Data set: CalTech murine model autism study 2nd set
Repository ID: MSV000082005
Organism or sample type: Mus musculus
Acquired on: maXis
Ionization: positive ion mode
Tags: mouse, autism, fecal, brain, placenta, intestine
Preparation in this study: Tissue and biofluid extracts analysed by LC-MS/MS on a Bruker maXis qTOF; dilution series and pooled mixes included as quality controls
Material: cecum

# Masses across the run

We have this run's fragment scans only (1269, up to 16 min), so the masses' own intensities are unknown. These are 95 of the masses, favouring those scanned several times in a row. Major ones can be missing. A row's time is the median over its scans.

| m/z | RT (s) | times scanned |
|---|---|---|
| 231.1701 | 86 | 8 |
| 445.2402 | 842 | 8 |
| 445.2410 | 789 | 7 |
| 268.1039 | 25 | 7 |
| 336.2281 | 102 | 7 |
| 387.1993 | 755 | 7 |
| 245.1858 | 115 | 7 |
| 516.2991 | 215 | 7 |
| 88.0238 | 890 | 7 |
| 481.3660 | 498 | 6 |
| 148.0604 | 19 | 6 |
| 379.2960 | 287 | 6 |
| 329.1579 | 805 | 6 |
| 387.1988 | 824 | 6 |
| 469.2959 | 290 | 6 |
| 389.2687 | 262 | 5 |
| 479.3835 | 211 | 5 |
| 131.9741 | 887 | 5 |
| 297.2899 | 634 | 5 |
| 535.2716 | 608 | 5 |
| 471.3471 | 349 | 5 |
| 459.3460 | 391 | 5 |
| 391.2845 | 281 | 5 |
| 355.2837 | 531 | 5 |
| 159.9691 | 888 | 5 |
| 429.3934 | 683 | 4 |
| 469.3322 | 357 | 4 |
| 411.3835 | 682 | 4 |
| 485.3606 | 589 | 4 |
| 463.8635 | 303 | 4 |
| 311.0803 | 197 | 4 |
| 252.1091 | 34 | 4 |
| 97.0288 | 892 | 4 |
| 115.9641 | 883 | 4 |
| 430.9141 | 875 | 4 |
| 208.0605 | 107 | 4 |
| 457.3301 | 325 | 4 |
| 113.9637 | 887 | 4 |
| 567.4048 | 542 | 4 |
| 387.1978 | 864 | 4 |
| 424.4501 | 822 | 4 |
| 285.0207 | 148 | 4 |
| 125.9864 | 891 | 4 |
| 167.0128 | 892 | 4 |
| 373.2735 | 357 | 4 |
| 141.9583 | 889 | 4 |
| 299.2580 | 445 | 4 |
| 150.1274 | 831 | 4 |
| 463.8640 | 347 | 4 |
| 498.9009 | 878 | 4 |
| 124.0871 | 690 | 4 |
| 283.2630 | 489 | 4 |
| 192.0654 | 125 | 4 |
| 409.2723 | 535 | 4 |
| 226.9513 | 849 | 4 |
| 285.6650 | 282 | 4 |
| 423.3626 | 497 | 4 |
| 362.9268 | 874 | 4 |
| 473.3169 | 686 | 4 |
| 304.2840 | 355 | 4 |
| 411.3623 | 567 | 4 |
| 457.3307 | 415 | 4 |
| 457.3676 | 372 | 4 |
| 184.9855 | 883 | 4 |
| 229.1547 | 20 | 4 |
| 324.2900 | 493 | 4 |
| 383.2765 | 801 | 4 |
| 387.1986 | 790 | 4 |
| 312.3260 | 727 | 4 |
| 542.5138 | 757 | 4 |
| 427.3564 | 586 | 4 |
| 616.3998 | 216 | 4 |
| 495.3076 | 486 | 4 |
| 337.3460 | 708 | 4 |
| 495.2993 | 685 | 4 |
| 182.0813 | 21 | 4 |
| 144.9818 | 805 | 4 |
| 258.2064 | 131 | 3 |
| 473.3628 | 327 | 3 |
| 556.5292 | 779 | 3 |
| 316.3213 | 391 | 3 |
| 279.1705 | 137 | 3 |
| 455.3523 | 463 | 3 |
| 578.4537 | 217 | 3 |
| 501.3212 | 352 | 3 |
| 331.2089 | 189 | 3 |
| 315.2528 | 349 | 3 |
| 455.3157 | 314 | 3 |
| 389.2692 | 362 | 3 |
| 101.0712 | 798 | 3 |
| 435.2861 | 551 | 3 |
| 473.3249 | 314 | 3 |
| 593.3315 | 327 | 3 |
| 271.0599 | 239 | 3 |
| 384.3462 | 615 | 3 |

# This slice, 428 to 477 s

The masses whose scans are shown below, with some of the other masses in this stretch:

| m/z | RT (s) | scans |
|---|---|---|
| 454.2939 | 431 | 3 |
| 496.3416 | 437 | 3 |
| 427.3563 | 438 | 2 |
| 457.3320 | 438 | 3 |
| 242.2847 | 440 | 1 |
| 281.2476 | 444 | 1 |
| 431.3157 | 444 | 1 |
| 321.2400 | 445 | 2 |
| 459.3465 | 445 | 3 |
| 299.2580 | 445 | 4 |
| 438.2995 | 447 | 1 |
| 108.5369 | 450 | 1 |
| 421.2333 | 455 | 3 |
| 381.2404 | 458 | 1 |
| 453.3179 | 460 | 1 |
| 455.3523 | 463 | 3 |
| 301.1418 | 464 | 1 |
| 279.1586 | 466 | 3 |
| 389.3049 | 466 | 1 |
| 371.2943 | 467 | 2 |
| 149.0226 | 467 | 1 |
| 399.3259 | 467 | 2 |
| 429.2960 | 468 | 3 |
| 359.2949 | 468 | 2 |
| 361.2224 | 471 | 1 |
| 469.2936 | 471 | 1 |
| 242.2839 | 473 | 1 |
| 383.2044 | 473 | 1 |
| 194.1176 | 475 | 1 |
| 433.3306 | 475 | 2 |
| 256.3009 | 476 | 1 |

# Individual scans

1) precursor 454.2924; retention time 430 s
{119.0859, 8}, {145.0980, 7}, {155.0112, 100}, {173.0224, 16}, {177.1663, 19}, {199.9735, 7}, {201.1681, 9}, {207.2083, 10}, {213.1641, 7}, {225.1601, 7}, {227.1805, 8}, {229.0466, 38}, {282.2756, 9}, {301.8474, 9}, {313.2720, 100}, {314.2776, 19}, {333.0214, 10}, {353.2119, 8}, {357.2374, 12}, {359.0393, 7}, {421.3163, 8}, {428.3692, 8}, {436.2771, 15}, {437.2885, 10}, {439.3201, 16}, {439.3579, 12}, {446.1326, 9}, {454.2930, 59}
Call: lysophosphatidylethanolamine; LPE 16:0; C21H44NO7P; [M+H]+.
Peak formulas, by exact mass:
  m/z 119.0859 C9H11+
  m/z 155.0112 C3H8O5P+
  m/z 213.1641 C16H21+
  m/z 225.1601 C10H26O3P+
  m/z 227.1805 C17H23+
  m/z 229.0466 C6H14O7P+
  m/z 313.2720 C19H37O3+
  m/z 454.2930 C21H45NO7P+ precursor

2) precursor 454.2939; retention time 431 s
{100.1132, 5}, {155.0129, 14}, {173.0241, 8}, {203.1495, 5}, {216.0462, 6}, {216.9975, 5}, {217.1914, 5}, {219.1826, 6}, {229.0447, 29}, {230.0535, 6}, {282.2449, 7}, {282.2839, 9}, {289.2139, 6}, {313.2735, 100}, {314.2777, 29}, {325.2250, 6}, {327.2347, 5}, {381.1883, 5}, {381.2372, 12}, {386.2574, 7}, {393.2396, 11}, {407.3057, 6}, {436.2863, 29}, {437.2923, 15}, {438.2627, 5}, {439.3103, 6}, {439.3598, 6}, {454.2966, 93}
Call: [M+H]+ of LPE 16:0, C21H44NO7P (rule-based lipid annotation). The spectrum gives chain length, not branching or attachment site.
Peak formulas, by exact mass:
  m/z 100.1132 C6H14N+
  m/z 282.2449 C17H32NO2+
  m/z 313.2735 C19H37O3+
  m/z 393.2396 C19H38O6P+ loss of C2H7NO
  m/z 436.2863 C21H43NO6P+ loss of H2O
  m/z 438.2627 C20H41NO7P+ loss of CH4
  m/z 454.2966 C21H45NO7P+ precursor

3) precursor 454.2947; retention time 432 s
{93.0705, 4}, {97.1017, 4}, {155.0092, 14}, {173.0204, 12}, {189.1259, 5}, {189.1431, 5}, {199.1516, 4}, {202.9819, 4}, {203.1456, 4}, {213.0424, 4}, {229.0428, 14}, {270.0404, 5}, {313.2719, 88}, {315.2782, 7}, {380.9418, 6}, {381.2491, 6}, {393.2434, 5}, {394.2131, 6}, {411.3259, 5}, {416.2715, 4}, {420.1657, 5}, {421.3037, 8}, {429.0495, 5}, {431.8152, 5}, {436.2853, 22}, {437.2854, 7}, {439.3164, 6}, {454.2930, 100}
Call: [M+H]+ of LPE 16:0, C21H44NO7P (rule-based lipid annotation).
Peak formulas, by exact mass:
  m/z 93.0705 C7H9+
  m/z 97.1017 C7H13+
  m/z 173.0204 C3H10O6P+
  m/z 313.2719 C19H37O3+
  m/z 393.2434 C19H38O6P+ loss of C2H7NO
  m/z 436.2853 C21H43NO6P+ loss of H2O
  m/z 454.2930 C21H45NO7P+ precursor

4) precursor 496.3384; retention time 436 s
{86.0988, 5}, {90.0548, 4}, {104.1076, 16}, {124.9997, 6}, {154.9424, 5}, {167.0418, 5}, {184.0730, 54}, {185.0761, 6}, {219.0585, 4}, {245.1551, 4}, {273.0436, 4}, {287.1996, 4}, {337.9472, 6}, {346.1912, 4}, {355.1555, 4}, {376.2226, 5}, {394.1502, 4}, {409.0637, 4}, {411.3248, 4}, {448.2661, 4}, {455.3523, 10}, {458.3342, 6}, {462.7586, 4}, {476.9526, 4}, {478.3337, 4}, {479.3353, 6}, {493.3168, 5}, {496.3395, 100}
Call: Level 3: LPC 16:0 | C24H50NO7P | [M+H]+.
Peak formulas, by exact mass:
  m/z 90.0548 C3H8NO2+
  m/z 104.1076 C5H14NO+
  m/z 124.9997 C2H6O4P+
  m/z 184.0730 C5H15NO4P+
  m/z 245.1551 C16H21O2+
  m/z 411.3248 C21H48O5P+ loss of C3H3NO2
  m/z 478.3337 C24H49NO6P+ loss of H2O
  m/z 496.3395 C24H51NO7P+ precursor

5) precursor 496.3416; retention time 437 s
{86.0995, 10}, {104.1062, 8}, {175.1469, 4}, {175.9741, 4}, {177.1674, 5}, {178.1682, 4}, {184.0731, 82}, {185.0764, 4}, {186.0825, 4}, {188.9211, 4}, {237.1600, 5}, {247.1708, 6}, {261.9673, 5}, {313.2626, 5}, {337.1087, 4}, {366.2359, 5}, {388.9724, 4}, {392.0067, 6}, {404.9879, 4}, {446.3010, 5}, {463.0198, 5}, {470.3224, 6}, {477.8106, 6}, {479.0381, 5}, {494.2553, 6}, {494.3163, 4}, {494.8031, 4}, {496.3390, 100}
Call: Fragments are those of a lysophosphatidylcholine. Mass fits LPC 16:0, C24H50NO7P, as [M+H]+.
Peak formulas, by exact mass:
  m/z 104.1062 C5H14NO+
  m/z 184.0731 C5H15NO4P+
  m/z 237.1600 C11H26O3P+
  m/z 247.1708 C16H23O2+
  m/z 446.3010 C23H45NO5P+
  m/z 470.3224 C22H49NO7P+ loss of C2H2
  m/z 496.3390 C24H51NO7P+ precursor

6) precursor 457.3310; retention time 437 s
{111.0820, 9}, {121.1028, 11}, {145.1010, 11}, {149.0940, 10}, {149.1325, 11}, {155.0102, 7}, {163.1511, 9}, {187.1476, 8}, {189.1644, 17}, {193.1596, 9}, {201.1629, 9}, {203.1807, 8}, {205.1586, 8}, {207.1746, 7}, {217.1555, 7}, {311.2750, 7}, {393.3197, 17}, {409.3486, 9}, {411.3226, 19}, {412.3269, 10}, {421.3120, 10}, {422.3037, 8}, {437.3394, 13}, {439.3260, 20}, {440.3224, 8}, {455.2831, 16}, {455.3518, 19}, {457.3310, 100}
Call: Best ion formula, uncertain: C29H45O4+. A better scan would help confirm this.

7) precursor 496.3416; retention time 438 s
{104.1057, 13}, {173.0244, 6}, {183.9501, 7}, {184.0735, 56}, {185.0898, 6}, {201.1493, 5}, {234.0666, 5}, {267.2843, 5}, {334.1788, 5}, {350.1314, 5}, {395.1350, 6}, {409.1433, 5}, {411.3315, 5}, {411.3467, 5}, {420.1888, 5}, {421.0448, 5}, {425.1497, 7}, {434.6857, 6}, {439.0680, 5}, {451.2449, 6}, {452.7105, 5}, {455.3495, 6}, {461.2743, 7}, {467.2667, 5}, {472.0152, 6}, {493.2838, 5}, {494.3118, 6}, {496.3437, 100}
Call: LPC 16:0, C24H50NO7P, [M+H]+; lysophosphatidylcholine by its class-specific fragments.
Peak formulas, by exact mass:
  m/z 184.0735 C5H15NO4P+
  m/z 201.1493 C11H21O3+
  m/z 496.3437 C24H51NO7P+ precursor

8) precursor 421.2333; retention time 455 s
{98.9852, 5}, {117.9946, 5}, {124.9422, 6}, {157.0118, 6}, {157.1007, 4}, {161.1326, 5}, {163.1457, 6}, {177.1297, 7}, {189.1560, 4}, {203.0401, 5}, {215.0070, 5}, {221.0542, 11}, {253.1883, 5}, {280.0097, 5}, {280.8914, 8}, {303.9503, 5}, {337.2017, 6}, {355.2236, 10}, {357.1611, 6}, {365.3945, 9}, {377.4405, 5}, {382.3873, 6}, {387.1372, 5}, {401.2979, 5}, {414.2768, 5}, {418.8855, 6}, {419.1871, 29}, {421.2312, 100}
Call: Best ion formula, uncertain: C18H39NaO7P+.

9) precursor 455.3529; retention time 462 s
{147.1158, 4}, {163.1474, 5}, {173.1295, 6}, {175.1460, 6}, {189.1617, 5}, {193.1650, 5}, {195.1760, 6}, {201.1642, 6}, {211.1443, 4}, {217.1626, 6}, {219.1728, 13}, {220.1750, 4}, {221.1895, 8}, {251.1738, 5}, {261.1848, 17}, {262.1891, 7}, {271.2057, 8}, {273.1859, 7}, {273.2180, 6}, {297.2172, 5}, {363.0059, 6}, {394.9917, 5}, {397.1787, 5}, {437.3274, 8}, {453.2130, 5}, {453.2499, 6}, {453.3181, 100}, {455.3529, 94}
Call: Best ion formula, uncertain: C30H47O3+.

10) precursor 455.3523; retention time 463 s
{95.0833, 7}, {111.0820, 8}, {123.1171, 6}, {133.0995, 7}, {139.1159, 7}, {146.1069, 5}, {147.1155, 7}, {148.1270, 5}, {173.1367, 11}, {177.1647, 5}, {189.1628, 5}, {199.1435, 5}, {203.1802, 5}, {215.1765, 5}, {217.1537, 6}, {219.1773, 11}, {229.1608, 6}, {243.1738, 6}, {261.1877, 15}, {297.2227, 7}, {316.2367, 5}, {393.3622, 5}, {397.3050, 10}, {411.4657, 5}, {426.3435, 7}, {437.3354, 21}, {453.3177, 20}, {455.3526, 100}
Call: Composition C30H47O3+; not identified further.

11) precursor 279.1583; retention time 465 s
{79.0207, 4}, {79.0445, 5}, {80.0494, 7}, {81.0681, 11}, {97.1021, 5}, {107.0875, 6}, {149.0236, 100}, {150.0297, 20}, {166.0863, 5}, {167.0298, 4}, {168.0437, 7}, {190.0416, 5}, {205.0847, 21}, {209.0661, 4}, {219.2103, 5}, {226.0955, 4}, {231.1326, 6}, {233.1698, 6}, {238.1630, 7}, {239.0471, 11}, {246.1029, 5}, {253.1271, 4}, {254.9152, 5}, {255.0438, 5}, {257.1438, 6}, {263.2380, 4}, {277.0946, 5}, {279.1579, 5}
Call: Tentatively Dibutyl phthalate, CCCCOC(=O)c1ccccc1C(=O)OCCCC or a related isomer (C16H22O4, [M+H]+).
Peak formulas, by exact mass:
  m/z 97.1021 C7H13+
  m/z 149.0236 C8H5O3+
  m/z 205.0847 C12H13O3+ loss of C4H10O
  m/z 279.1579 C16H23O4+ precursor
Chance of each structure for C16H22O4 [M+H]+:
  25% Dibutyl phthalate, CCCCOC(=O)c1ccccc1C(=O)OCCCC
  3% Diisobutyl phthalate, CC(C)COC(=O)c1ccccc1C(=O)OCC(C)C
  72% something else

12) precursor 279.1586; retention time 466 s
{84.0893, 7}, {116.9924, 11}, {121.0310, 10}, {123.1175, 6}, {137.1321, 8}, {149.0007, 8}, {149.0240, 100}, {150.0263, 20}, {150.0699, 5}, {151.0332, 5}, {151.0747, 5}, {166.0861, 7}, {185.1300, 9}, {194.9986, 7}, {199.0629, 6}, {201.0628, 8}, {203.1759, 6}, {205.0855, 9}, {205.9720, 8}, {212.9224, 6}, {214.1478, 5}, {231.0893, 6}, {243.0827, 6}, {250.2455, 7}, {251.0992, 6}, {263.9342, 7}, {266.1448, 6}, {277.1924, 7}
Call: Likely formula C16H22O4 ([M+H]+, ion C16H23O4+).
Peak formulas, by exact mass:
  m/z 123.1175 C9H15+
  m/z 137.1321 C10H17+
  m/z 149.0240 C8H5O3+
  m/z 151.0747 C9H11O2+
  m/z 205.0855 C12H13O3+ loss of C4H10O
Chance of each structure for C16H22O4 [M+H]+:
  25% Dibutyl phthalate, CCCCOC(=O)c1ccccc1C(=O)OCCCC
  4% Diisobutyl phthalate, CC(C)COC(=O)c1ccccc1C(=O)OCC(C)C
  71% something else

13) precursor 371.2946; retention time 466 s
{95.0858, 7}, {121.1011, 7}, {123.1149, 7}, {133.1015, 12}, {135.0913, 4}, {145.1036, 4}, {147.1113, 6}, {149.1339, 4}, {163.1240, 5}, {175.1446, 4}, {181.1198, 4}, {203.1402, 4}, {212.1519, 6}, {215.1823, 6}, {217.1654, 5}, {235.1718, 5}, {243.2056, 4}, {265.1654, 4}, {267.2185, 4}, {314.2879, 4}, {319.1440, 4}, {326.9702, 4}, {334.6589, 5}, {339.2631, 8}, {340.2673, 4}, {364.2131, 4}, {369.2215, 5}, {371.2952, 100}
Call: Composition C25H39O2+; not identified further.

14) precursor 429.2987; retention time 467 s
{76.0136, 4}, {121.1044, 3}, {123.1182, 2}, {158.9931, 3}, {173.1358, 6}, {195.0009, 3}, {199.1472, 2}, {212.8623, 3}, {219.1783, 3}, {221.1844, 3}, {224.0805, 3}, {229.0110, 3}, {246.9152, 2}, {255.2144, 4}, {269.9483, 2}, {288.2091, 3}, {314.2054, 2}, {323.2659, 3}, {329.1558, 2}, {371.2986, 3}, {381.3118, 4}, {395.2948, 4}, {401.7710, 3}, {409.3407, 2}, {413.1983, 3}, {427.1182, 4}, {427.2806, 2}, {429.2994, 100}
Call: Composition C25H42NaO4+; not identified further. This ion alone may not settle the call.

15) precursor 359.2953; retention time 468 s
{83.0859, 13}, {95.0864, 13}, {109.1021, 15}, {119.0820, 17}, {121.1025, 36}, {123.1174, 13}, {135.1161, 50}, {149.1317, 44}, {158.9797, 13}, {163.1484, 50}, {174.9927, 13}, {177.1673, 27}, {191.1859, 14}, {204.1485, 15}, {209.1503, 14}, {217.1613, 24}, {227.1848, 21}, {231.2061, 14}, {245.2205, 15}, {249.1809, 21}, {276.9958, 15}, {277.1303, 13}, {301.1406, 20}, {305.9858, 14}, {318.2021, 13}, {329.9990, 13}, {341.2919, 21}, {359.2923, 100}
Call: Composition C24H39O2+; not identified further. Much of the strong signal is not assigned to this ion.

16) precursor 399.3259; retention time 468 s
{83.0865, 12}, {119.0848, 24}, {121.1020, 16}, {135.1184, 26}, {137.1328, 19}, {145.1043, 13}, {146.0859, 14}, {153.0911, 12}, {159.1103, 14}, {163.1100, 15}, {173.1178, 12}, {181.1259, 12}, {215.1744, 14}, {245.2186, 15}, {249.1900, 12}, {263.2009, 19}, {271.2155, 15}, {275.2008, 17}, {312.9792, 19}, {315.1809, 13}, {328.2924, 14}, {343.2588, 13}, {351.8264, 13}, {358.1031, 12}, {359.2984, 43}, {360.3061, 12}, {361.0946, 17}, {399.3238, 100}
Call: Best ion formula, uncertain: C27H43O2+. Much of the strong signal is not assigned to this ion.

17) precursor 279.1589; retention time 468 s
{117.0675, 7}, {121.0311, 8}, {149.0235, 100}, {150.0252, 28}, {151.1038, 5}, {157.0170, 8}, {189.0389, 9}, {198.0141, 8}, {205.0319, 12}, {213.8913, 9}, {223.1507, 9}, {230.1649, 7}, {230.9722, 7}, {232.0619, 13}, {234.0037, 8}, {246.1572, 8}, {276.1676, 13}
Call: Tentatively Dibutyl phthalate, CCCCOC(=O)c1ccccc1C(=O)OCCCC or a related isomer (C16H22O4, [M+H]+). Likely class: Benzene and substituted derivatives.
Peak formulas, by exact mass:
  m/z 149.0235 C8H5O3+
Chance of each structure for C16H22O4 [M+H]+:
  20% Dibutyl phthalate, CCCCOC(=O)c1ccccc1C(=O)OCCCC
  6% 2-O-butan-2-yl 1-O-butyl benzene-1,2-dicarboxylate, CCCCOC(=O)c1ccccc1C(=O)OC(C)CC
  3% Butyl isobutyl phthalate, CCCCOC(=O)c1ccccc1C(=O)OCC(C)C
  3% Octyl hydrogen phthalate, CCCCCCCCOC(=O)c1ccccc1C(=O)O
  68% something else

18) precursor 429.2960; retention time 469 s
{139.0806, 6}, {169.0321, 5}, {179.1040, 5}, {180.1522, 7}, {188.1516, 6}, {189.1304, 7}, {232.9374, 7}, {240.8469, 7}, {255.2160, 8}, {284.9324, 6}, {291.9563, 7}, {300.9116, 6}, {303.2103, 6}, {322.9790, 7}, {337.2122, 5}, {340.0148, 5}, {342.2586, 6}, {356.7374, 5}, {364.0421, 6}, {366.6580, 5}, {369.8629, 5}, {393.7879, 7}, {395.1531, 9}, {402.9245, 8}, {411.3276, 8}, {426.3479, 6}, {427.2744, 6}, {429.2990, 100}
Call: Best ion formula, uncertain: C25H42NaO4+. This ion alone may not settle the call.

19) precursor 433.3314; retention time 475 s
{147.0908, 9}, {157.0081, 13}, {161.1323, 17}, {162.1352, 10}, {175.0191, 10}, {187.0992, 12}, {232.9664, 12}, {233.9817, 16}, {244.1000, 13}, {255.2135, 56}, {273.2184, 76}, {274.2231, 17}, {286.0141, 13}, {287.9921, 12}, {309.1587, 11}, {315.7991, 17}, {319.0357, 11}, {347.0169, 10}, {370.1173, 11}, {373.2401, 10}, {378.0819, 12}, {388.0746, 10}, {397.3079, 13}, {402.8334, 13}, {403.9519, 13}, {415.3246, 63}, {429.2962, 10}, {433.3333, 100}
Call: Composition C27H45O4+; not identified further. Much of the strong signal is not assigned to this ion.

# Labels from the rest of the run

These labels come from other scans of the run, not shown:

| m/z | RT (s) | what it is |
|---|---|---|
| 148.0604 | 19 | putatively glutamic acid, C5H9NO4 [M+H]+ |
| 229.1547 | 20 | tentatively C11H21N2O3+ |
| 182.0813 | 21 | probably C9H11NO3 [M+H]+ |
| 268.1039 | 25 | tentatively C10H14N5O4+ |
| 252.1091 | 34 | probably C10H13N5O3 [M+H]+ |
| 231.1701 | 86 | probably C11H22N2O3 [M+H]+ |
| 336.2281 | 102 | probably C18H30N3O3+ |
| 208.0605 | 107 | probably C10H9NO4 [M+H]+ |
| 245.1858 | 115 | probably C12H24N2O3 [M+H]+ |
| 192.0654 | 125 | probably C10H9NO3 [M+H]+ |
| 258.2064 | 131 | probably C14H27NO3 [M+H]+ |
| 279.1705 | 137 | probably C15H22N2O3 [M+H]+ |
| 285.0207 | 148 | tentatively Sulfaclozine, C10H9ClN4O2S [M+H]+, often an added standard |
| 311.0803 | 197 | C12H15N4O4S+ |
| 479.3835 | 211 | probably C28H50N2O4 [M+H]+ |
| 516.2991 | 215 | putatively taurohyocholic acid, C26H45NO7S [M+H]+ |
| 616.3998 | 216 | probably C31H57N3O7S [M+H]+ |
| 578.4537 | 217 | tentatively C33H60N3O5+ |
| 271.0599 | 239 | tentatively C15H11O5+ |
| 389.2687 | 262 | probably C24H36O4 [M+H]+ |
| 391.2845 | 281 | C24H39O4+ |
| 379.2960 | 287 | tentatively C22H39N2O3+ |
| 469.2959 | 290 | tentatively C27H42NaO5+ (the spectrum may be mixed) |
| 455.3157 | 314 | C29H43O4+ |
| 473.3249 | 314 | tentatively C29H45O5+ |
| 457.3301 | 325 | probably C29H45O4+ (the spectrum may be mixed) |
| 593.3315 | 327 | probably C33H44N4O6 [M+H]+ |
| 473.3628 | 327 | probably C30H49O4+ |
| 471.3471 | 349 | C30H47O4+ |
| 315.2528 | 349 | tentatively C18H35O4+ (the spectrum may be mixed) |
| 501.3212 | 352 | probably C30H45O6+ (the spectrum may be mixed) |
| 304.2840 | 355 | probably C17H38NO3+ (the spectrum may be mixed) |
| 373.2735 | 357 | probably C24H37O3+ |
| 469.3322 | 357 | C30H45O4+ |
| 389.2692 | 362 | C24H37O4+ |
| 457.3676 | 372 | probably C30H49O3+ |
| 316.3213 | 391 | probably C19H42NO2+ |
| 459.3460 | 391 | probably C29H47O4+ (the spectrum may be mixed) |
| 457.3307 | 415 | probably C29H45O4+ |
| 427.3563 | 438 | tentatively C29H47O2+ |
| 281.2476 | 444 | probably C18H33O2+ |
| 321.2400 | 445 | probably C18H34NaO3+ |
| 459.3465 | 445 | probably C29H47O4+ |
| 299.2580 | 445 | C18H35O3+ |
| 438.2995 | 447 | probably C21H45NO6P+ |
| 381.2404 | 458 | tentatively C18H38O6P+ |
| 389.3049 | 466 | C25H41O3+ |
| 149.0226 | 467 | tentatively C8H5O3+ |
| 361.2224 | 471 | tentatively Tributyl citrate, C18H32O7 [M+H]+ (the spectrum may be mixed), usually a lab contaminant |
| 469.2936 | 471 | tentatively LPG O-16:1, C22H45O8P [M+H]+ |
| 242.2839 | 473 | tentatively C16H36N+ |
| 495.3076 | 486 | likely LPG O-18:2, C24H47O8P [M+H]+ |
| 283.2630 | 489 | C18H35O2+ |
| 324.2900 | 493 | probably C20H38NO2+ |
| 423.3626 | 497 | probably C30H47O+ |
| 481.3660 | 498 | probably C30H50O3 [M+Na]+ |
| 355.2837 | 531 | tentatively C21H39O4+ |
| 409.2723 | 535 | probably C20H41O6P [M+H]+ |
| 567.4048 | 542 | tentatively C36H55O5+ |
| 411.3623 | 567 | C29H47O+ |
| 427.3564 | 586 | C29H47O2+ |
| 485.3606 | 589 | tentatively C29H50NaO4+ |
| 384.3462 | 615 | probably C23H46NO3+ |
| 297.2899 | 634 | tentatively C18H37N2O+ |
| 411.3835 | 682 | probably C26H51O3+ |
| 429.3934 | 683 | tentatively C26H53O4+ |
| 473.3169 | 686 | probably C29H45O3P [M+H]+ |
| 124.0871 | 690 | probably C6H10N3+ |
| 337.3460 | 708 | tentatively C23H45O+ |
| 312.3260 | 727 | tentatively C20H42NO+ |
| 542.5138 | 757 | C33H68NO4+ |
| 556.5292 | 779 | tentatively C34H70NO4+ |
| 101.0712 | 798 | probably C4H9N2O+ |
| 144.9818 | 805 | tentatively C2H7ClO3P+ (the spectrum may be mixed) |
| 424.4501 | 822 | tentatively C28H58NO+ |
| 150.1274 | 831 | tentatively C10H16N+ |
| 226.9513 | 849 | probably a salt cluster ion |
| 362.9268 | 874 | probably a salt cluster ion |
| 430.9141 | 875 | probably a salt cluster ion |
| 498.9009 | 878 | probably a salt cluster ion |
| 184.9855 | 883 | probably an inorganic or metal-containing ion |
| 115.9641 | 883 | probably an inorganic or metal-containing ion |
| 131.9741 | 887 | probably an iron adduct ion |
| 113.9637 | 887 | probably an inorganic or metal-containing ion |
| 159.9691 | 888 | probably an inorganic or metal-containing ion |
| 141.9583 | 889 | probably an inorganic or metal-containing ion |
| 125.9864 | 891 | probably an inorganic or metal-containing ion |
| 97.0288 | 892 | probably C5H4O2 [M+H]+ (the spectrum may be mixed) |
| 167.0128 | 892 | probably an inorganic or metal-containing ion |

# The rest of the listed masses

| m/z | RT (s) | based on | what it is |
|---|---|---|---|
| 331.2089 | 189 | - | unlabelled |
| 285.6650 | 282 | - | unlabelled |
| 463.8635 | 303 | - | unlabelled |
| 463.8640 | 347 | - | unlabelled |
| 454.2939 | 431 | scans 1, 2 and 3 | LPE 16:0, C21H44NO7P [M+H]+ |
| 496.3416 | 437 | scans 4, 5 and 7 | LPC 16:0, C24H50NO7P [M+H]+ |
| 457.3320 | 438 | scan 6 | tentatively C29H45O4+ |
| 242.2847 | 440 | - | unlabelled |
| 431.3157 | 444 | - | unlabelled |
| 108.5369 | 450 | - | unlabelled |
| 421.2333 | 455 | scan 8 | tentatively C18H39NaO7P+ |
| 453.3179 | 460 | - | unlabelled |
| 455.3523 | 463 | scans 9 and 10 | tentatively C30H47O3+ |
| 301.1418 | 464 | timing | probably [M+Na]+ of the molecule that gives 279.1586 (tentatively Dibutyl phthalate or an isomer), usually a lab contaminant |
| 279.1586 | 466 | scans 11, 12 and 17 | tentatively Dibutyl phthalate or an isomer, C16H22O4 [M+H]+, usually a lab contaminant |
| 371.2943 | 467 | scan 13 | probably C25H39O2+ |
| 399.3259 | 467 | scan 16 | tentatively C27H43O2+ (the spectrum may be mixed) |
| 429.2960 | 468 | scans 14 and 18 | probably C25H42NaO4+ |
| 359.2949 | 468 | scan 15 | probably C24H39O2+ (the spectrum may be mixed) |
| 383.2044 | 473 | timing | probably [M+Na]+ of the molecule that gives 361.2224 (tentatively Tributyl citrate), usually a lab contaminant |
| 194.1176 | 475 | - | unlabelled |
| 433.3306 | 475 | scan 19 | probably C27H45O4+ (the spectrum may be mixed) |
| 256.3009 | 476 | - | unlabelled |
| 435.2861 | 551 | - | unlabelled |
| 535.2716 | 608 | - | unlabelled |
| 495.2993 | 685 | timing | probably [M+Na]+ of the molecule that gives 473.3169 (C29H45O3P) |
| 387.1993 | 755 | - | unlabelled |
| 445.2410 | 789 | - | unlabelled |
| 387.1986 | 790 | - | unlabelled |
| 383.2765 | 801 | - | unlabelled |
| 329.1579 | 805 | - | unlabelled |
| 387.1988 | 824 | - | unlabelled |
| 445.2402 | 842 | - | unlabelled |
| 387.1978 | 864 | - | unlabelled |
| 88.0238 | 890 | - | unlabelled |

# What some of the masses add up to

- At 466 s, 2 masses probably come from one molecule, tentatively Dibutyl phthalate or an isomer (C16H22O4), usually a lab contaminant: 279.1586 [M+H]+ and 301.1418 [M+Na]+.
- At 471 s, 2 masses probably come from one molecule, tentatively Tributyl citrate (C18H32O7), usually a lab contaminant: 361.2224 [M+H]+ and 383.2044 [M+Na]+.
- At 686 s, 2 masses probably come from one molecule, C29H45O3P: 473.3169 [M+H]+ and 495.2993 [M+Na]+.